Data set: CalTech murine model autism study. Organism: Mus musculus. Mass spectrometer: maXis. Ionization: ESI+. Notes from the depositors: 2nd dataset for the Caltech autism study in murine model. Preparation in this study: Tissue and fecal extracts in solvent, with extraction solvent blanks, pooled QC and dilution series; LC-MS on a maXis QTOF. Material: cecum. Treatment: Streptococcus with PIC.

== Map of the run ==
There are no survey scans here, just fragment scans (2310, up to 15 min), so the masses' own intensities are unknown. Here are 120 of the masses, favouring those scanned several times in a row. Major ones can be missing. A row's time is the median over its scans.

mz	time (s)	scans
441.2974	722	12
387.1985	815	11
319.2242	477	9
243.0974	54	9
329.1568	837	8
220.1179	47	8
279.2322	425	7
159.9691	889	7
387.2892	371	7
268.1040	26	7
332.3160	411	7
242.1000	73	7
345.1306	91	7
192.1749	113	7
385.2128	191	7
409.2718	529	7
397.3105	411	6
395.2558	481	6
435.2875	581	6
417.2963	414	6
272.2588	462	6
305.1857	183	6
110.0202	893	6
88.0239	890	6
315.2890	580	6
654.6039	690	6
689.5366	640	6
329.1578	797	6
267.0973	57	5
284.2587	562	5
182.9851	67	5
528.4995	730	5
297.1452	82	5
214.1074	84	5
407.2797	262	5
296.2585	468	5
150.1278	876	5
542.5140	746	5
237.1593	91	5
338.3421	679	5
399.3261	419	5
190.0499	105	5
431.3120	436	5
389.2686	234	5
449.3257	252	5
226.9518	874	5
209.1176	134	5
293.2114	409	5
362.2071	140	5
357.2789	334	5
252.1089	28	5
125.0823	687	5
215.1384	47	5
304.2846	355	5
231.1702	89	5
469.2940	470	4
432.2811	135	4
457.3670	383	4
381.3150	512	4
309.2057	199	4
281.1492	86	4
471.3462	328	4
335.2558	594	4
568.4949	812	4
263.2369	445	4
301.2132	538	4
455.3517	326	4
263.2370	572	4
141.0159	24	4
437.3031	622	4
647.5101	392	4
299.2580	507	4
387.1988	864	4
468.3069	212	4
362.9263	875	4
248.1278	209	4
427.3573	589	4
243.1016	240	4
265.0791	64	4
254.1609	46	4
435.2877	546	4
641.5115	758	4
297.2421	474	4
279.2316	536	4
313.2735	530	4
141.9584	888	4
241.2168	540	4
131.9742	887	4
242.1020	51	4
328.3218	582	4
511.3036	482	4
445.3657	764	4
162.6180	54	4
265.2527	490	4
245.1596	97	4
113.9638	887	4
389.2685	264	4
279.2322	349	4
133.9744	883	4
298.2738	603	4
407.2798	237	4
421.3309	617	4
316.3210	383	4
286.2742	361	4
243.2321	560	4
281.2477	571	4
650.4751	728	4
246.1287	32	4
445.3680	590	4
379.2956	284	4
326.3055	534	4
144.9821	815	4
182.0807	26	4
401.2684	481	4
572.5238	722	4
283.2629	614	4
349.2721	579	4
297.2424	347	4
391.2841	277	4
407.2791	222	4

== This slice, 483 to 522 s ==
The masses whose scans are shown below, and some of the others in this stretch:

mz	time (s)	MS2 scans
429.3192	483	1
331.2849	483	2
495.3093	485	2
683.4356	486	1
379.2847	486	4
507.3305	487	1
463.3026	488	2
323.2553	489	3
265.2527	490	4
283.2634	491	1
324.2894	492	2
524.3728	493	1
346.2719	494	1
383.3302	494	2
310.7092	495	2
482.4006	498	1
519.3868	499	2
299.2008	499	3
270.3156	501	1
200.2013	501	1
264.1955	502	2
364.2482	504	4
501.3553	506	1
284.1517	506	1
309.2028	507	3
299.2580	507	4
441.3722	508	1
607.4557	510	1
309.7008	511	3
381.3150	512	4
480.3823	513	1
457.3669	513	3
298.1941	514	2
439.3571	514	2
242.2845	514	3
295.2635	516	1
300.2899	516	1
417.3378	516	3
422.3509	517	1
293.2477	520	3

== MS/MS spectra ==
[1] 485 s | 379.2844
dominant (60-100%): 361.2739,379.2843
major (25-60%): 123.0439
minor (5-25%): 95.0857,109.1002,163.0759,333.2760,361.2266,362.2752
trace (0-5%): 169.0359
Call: Likely formula C23H38O4 ([M+H]+, ion C23H39O4+). (p = 0.95).
Assigned peaks:
- 95.0857 = C7H11+
- 109.1002 = C8H13+
- 123.0439 = C7H7O2+
- 163.0759 = C10H11O2+
- 361.2739 = C23H37O3+ (H2O lost)
- 379.2843 = precursor
Candidates for C23H38O4 [M+H]+, with the chance of each:
- 17-(3,5-dihydroxyphenyl)heptadecanoic acid, O=C(O)CCCCCCCCCCCCCCCCc1cc(O)cc(O)c1 (in silico), p=0.10
- other, p=0.90

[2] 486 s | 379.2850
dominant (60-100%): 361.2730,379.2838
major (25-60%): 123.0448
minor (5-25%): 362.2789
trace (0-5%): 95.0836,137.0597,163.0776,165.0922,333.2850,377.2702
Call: Composition C23H39O4+; not identified further. (p = 1.00).
Assigned peaks:
- 123.0448 = C7H7O2+
- 361.2730 = C23H37O3+ (H2O lost)
- 379.2838 = precursor

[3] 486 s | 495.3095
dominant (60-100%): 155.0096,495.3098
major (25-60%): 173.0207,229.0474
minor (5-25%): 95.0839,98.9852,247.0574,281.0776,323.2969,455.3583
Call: Probably LPG O-18:2, C24H47O8P, as [M+H]+. (p = 0.71).
Assigned peaks:
- 98.9852 = H4O4P+
- 155.0096 = C3H8O5P+
- 173.0207 = C3H10O6P+
- 229.0474 = C6H14O7P+
- 247.0574 = C6H16O8P+
- 281.0776 = C10H18O7P+
- 323.2969 = C21H39O2+ (C3H9O6P lost)
- 495.3098 = precursor

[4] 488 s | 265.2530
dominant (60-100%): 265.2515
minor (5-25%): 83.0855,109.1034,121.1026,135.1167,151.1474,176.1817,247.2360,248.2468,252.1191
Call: Composition C18H33O+; not identified further.

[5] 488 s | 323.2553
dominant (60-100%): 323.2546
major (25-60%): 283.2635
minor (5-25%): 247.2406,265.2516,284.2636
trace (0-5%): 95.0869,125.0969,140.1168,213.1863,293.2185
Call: Ion formula probably C18H36NaO3+. A better scan would help confirm this. (p = 0.83).
Assigned peaks:
- 95.0869 = C7H11+
- 125.0969 = C8H13O+
- 213.1863 = C13H25O2+ (C5H11NaO lost)
- 283.2635 = C18H35O2+ (HNaO lost)
- 323.2546 = precursor

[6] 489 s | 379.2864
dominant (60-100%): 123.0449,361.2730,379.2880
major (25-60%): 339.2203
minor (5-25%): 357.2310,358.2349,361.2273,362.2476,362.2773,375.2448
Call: Ion formula probably C23H39O4+. A better scan would help confirm this. (p = 0.74).
Assigned peaks:
- 123.0449 = C7H7O2+
- 361.2730 = C23H37O3+ (H2O lost)
- 379.2880 = precursor

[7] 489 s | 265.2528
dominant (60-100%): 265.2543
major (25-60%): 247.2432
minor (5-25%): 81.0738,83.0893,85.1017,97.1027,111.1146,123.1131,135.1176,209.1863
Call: Composition C18H33O+; not identified further.

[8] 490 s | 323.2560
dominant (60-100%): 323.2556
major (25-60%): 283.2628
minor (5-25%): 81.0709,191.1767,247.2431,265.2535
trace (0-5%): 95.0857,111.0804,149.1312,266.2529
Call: Ion formula probably C18H36NaO3+. (p = 0.85).
Assigned peaks:
- 81.0709 = C6H9+
- 95.0857 = C7H11+
- 111.0804 = C7H11O+
- 247.2431 = C18H31+
- 265.2535 = C18H33O+
- 283.2628 = C18H35O2+ (HNaO lost)
- 323.2556 = precursor

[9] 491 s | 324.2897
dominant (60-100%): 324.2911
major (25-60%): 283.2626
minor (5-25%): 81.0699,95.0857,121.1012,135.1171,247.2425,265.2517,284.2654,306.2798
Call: Composition C20H38NO2+; not identified further. (p = 0.98).
Assigned peaks:
- 81.0699 = C6H9+
- 95.0857 = C7H11+
- 121.1012 = C9H13+
- 135.1171 = C10H15+ (C10H23NO2 lost)
- 247.2425 = C18H31+ (C2H7NO2 lost)
- 265.2517 = C18H33O+ (C2H5NO lost)
- 283.2626 = C18H35O2+ (C2H3N lost)
- 306.2798 = C20H36NO+ (H2O lost)
- 324.2911 = precursor

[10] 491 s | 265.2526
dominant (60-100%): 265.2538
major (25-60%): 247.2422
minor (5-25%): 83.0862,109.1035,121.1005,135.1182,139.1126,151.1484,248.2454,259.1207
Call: Composition C18H33O+; not identified further. (p = 1.00).
Assigned peaks:
- 83.0862 = C6H11+ (C12H22O lost)
- 121.1005 = C9H13+ (C9H20O lost)
- 135.1182 = C10H15+ (C8H18O lost)
- 139.1126 = C9H15O+ (C9H18 lost)
- 151.1484 = C11H19+ (C7H14O lost)
- 247.2422 = C18H31+ (H2O lost)
- 265.2538 = precursor

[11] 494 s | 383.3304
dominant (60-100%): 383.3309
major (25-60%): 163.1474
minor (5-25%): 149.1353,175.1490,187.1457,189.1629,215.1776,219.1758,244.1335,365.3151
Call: Composition C27H43O+; not identified further. A better scan would help confirm this.

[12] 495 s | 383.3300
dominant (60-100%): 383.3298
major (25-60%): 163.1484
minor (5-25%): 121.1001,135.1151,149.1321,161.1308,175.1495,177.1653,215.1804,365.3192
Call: Composition C27H43O+; not identified further. (p = 1.00).
Assigned peaks:
- 121.1001 = C9H13+
- 149.1321 = C11H17+
- 163.1484 = C12H19+
- 175.1495 = C13H19+
- 177.1653 = C13H21+
- 215.1804 = C16H23+ (C11H20O lost)
- 365.3192 = C27H41+ (H2O lost)
- 383.3298 = precursor

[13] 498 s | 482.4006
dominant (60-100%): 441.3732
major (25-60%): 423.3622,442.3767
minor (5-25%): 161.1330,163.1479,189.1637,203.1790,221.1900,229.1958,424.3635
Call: Ion formula probably C32H52NO2+. Another ion of the same compound would help confirm this. (p = 0.80).
Assigned peaks:
- 161.1330 = C12H17+
- 163.1479 = C12H19+
- 189.1637 = C14H21+
- 203.1790 = C15H23+
- 221.1900 = C15H25O+
- 229.1958 = C17H25+
- 423.3622 = C30H47O+ (C2H5NO lost)
- 441.3732 = C30H49O2+ (C2H3N lost)

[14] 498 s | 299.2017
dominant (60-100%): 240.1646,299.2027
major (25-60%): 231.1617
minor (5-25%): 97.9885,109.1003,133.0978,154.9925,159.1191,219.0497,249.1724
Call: Formula: undetermined. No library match.

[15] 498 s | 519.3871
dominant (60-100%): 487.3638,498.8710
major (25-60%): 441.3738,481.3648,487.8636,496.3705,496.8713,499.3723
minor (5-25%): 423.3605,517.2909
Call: Losses from the precursor: CH4O to 487.3638. Formula: undetermined. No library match.

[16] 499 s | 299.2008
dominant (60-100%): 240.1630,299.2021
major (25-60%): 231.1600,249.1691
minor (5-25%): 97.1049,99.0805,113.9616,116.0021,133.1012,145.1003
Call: Ion formula probably C20H27O2+. Much of the strong signal is not assigned to this ion.

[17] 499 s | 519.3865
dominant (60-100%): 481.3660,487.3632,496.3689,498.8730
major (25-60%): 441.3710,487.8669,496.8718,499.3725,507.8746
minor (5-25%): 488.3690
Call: Losses from the precursor: CH4O to 487.3632. Formula: undetermined. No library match.

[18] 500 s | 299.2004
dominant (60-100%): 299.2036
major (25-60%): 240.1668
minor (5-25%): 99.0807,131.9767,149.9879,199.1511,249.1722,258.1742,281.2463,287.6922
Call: Formula: undetermined. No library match.

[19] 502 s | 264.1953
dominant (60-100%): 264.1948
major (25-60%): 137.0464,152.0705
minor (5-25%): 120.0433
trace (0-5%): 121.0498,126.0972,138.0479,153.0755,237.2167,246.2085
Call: Ion formula probably C16H26NO2+. May be an in-source fragment. (p = 0.64).
Assigned peaks:
- 120.0433 = C7H6NO+ (C9H20O lost)
- 152.0705 = C8H10NO2+ (C8H16 lost)
- 264.1948 = precursor

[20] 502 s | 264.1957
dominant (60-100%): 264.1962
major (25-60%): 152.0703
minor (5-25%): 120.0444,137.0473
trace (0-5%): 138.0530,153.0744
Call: Likely formula C16H25NO2 ([M+H]+, ion C16H26NO2+). (p = 0.98).
Assigned peaks:
- 120.0444 = C7H6NO+ (C9H20O lost)
- 152.0703 = C8H10NO2+ (C8H16 lost)
- 264.1962 = precursor

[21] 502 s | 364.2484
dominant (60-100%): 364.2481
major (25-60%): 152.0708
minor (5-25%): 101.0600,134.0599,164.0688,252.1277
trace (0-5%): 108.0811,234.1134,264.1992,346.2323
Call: Ion formula probably C21H34NO4+. A better scan would help confirm this. (p = 0.80).
Assigned peaks:
- 101.0600 = C5H9O2+
- 108.0811 = C7H10N+
- 134.0599 = C8H8NO+
- 152.0708 = C8H10NO2+
- 234.1134 = C13H16NO3+ (C8H18O lost)
- 364.2481 = precursor

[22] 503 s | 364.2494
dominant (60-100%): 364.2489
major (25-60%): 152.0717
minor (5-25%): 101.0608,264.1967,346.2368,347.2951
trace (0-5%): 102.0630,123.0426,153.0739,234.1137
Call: Ion formula probably C21H34NO4+. (p = 0.85).
Assigned peaks:
- 101.0608 = C5H9O2+
- 152.0717 = C8H10NO2+
- 234.1137 = C13H16NO3+ (C8H18O lost)
- 264.1967 = C16H26NO2+ (C5H8O2 lost)
- 346.2368 = C21H32NO3+ (H2O lost)
- 364.2489 = precursor

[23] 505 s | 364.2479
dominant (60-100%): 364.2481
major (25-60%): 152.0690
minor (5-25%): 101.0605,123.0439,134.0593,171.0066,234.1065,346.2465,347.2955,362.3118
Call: Ion formula probably C21H34NO4+.

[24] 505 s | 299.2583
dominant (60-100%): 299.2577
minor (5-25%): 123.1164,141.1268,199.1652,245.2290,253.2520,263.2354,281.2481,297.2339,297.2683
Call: Composition C18H35O3+; not identified further.

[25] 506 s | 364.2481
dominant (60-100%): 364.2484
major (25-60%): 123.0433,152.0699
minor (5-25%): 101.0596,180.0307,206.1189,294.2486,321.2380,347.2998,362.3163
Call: Likely formula C21H33NO4 ([M+H]+, ion C21H34NO4+).

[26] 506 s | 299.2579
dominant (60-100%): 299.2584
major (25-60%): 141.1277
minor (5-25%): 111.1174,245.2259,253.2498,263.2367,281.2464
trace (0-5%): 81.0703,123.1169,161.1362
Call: Composition C18H35O3+; not identified further. (p = 1.00).
Assigned peaks:
- 81.0703 = C6H9+
- 111.1174 = C8H15+ (C10H20O3 lost)
- 123.1169 = C9H15+ (C9H20O3 lost)
- 141.1277 = C9H17O+ (C9H18O2 lost)
- 245.2259 = C18H29+ (3 H2O lost)
- 263.2367 = C18H31O+ (2 H2O lost)
- 281.2464 = C18H33O2+ (H2O lost)
- 299.2584 = precursor

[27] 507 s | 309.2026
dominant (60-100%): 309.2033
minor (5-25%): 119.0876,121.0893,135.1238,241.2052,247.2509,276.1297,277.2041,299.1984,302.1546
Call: Formula: undetermined. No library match.

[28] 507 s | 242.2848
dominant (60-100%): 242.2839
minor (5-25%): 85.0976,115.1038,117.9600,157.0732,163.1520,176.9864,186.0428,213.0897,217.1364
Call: Ion formula probably C16H36N+.

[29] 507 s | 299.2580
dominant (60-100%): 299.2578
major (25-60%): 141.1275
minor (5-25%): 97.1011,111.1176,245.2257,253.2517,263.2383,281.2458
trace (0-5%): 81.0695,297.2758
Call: Composition C18H35O3+; not identified further. (p = 1.00).
Assigned peaks:
- 81.0695 = C6H9+
- 97.1011 = C7H13+
- 111.1176 = C8H15+ (C10H20O3 lost)
- 141.1275 = C9H17O+ (C9H18O2 lost)
- 245.2257 = C18H29+ (3 H2O lost)
- 253.2517 = C17H33O+ (CH2O2 lost)
- 263.2383 = C18H31O+ (2 H2O lost)
- 281.2458 = C18H33O2+ (H2O lost)
- 299.2578 = precursor

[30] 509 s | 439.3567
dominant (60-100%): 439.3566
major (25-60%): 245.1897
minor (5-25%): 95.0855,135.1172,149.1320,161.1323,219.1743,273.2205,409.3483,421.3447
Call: Composition C30H47O2+; not identified further. (p = 1.00).
Assigned peaks:
- 95.0855 = C7H11+
- 135.1172 = C10H15+
- 149.1320 = C11H17+
- 161.1323 = C12H17+
- 219.1743 = C15H23O+
- 245.1897 = C17H25O+ (C13H22O lost)
- 273.2205 = C19H29O+ (C11H18O lost)
- 409.3483 = C29H45O+ (CH2O lost)
- 421.3447 = C30H45O+ (H2O lost)
- 439.3566 = precursor

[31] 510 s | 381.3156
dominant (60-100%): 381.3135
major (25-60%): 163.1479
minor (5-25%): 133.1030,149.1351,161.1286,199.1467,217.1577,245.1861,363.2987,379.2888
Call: Ion formula probably C27H41O+. A better scan would help confirm this.

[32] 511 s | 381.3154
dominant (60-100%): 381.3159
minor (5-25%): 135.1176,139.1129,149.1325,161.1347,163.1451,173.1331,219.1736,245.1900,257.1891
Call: Ion formula probably C27H41O+. (p = 0.83).
Assigned peaks:
- 135.1176 = C10H15+
- 139.1129 = C9H15O+
- 149.1325 = C11H17+
- 173.1331 = C13H17+
- 219.1736 = C15H23O+ (C12H18 lost)
- 245.1900 = C17H25O+ (C10H16 lost)
- 257.1891 = C18H25O+ (C9H16 lost)
- 381.3159 = precursor

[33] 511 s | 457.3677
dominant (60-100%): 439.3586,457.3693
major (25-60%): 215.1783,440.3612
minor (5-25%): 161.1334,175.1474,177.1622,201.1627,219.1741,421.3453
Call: Likely formula C30H48O3 ([M+H]+, ion C30H49O3+). (p = 0.84).
Assigned peaks:
- 161.1334 = C12H17+
- 175.1474 = C13H19+
- 201.1627 = C15H21+
- 215.1783 = C16H23+
- 219.1741 = C15H23O+
- 421.3453 = C30H45O+ (2 H2O lost)
- 439.3586 = C30H47O2+ (H2O lost)
- 457.3693 = precursor

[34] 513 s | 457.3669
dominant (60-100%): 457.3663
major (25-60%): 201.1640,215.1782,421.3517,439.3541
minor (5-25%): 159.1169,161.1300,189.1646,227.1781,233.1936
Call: Likely formula C30H48O3 ([M+H]+, ion C30H49O3+). (p = 0.79).
Assigned peaks:
- 159.1169 = C12H15+
- 189.1646 = C14H21+
- 201.1640 = C15H21+
- 215.1782 = C16H23+
- 227.1781 = C17H23+
- 439.3541 = C30H47O2+ (H2O lost)
- 457.3663 = precursor

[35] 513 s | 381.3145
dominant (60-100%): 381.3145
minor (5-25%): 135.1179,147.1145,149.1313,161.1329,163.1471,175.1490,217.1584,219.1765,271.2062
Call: Ion formula probably C27H41O+. (p = 0.84).
Assigned peaks:
- 135.1179 = C10H15+
- 149.1313 = C11H17+
- 161.1329 = C12H17+
- 163.1471 = C12H19+
- 175.1490 = C13H19+
- 217.1584 = C15H21O+ (C12H20 lost)
- 271.2062 = C19H27O+ (C8H14 lost)
- 381.3145 = precursor

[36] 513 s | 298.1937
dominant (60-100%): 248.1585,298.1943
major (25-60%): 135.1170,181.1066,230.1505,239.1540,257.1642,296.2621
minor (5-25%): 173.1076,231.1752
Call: Small ions: 135.1170 C10H15+. Formula: undetermined. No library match.

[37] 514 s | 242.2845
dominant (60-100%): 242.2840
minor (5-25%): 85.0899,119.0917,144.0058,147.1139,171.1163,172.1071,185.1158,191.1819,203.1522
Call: Ion formula probably C16H36N+.

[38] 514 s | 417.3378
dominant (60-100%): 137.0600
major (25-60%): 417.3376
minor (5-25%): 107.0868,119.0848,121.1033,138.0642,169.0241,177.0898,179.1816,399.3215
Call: Ion formula probably C27H45O3+. (p = 0.58).
Assigned peaks:
- 107.0868 = C8H11+
- 119.0848 = C9H11+
- 137.0600 = C8H9O2+
- 177.0898 = C11H13O2+
- 417.3376 = precursor

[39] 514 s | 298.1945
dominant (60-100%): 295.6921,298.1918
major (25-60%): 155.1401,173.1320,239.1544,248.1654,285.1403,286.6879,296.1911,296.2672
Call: Formula: undetermined. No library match.

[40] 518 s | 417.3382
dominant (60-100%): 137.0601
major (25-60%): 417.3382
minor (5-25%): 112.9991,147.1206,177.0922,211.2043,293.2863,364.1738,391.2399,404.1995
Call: Ion formula probably C27H45O3+. (p = 0.56).
Assigned peaks:
- 137.0601 = C8H9O2+
- 177.0922 = C11H13O2+
- 211.2043 = C14H27O+
- 293.2863 = C20H37O+ (C7H8O2 lost)
- 417.3382 = precursor

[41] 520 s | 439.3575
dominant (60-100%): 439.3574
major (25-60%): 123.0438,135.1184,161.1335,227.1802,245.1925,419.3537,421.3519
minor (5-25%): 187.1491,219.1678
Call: Composition C30H47O2+; not identified further.

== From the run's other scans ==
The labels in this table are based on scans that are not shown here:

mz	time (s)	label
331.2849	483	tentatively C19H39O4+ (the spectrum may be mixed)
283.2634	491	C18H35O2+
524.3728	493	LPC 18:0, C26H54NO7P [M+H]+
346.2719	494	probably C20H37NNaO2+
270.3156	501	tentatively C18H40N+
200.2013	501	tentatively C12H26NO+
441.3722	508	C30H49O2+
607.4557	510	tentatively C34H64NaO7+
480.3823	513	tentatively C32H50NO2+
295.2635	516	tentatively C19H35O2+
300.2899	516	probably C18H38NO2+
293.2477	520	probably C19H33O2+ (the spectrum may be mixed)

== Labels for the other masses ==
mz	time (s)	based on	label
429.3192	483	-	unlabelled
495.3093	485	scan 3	likely LPG O-18:2, C24H47O8P [M+H]+
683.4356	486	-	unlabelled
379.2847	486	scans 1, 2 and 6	probably C23H38O4 [M+H]+
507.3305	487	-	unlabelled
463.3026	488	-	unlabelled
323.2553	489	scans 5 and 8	tentatively C18H36NaO3+
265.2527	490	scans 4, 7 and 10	probably C18H33O+
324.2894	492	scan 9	C20H38NO2+
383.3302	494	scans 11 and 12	probably C27H43O+
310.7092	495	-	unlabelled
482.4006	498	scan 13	tentatively C32H52NO2+
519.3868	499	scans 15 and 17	unlabelled
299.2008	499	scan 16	tentatively C20H27O2+ (the spectrum may be mixed)
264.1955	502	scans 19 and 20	probably C16H25NO2 [M+H]+
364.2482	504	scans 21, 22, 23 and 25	probably C21H33NO4 [M+H]+
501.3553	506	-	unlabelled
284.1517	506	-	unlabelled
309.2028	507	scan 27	unlabelled
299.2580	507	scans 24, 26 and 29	probably C18H35O3+
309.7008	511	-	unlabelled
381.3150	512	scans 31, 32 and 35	tentatively C27H41O+
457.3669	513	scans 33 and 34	probably C30H48O3 [M+H]+
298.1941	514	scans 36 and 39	unlabelled
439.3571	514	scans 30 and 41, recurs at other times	C30H47O2+ (perhaps background, or a peak's tail)
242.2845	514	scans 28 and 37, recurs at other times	tentatively C16H36N+ (perhaps background, or a peak's tail)
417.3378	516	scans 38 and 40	tentatively C27H45O3+
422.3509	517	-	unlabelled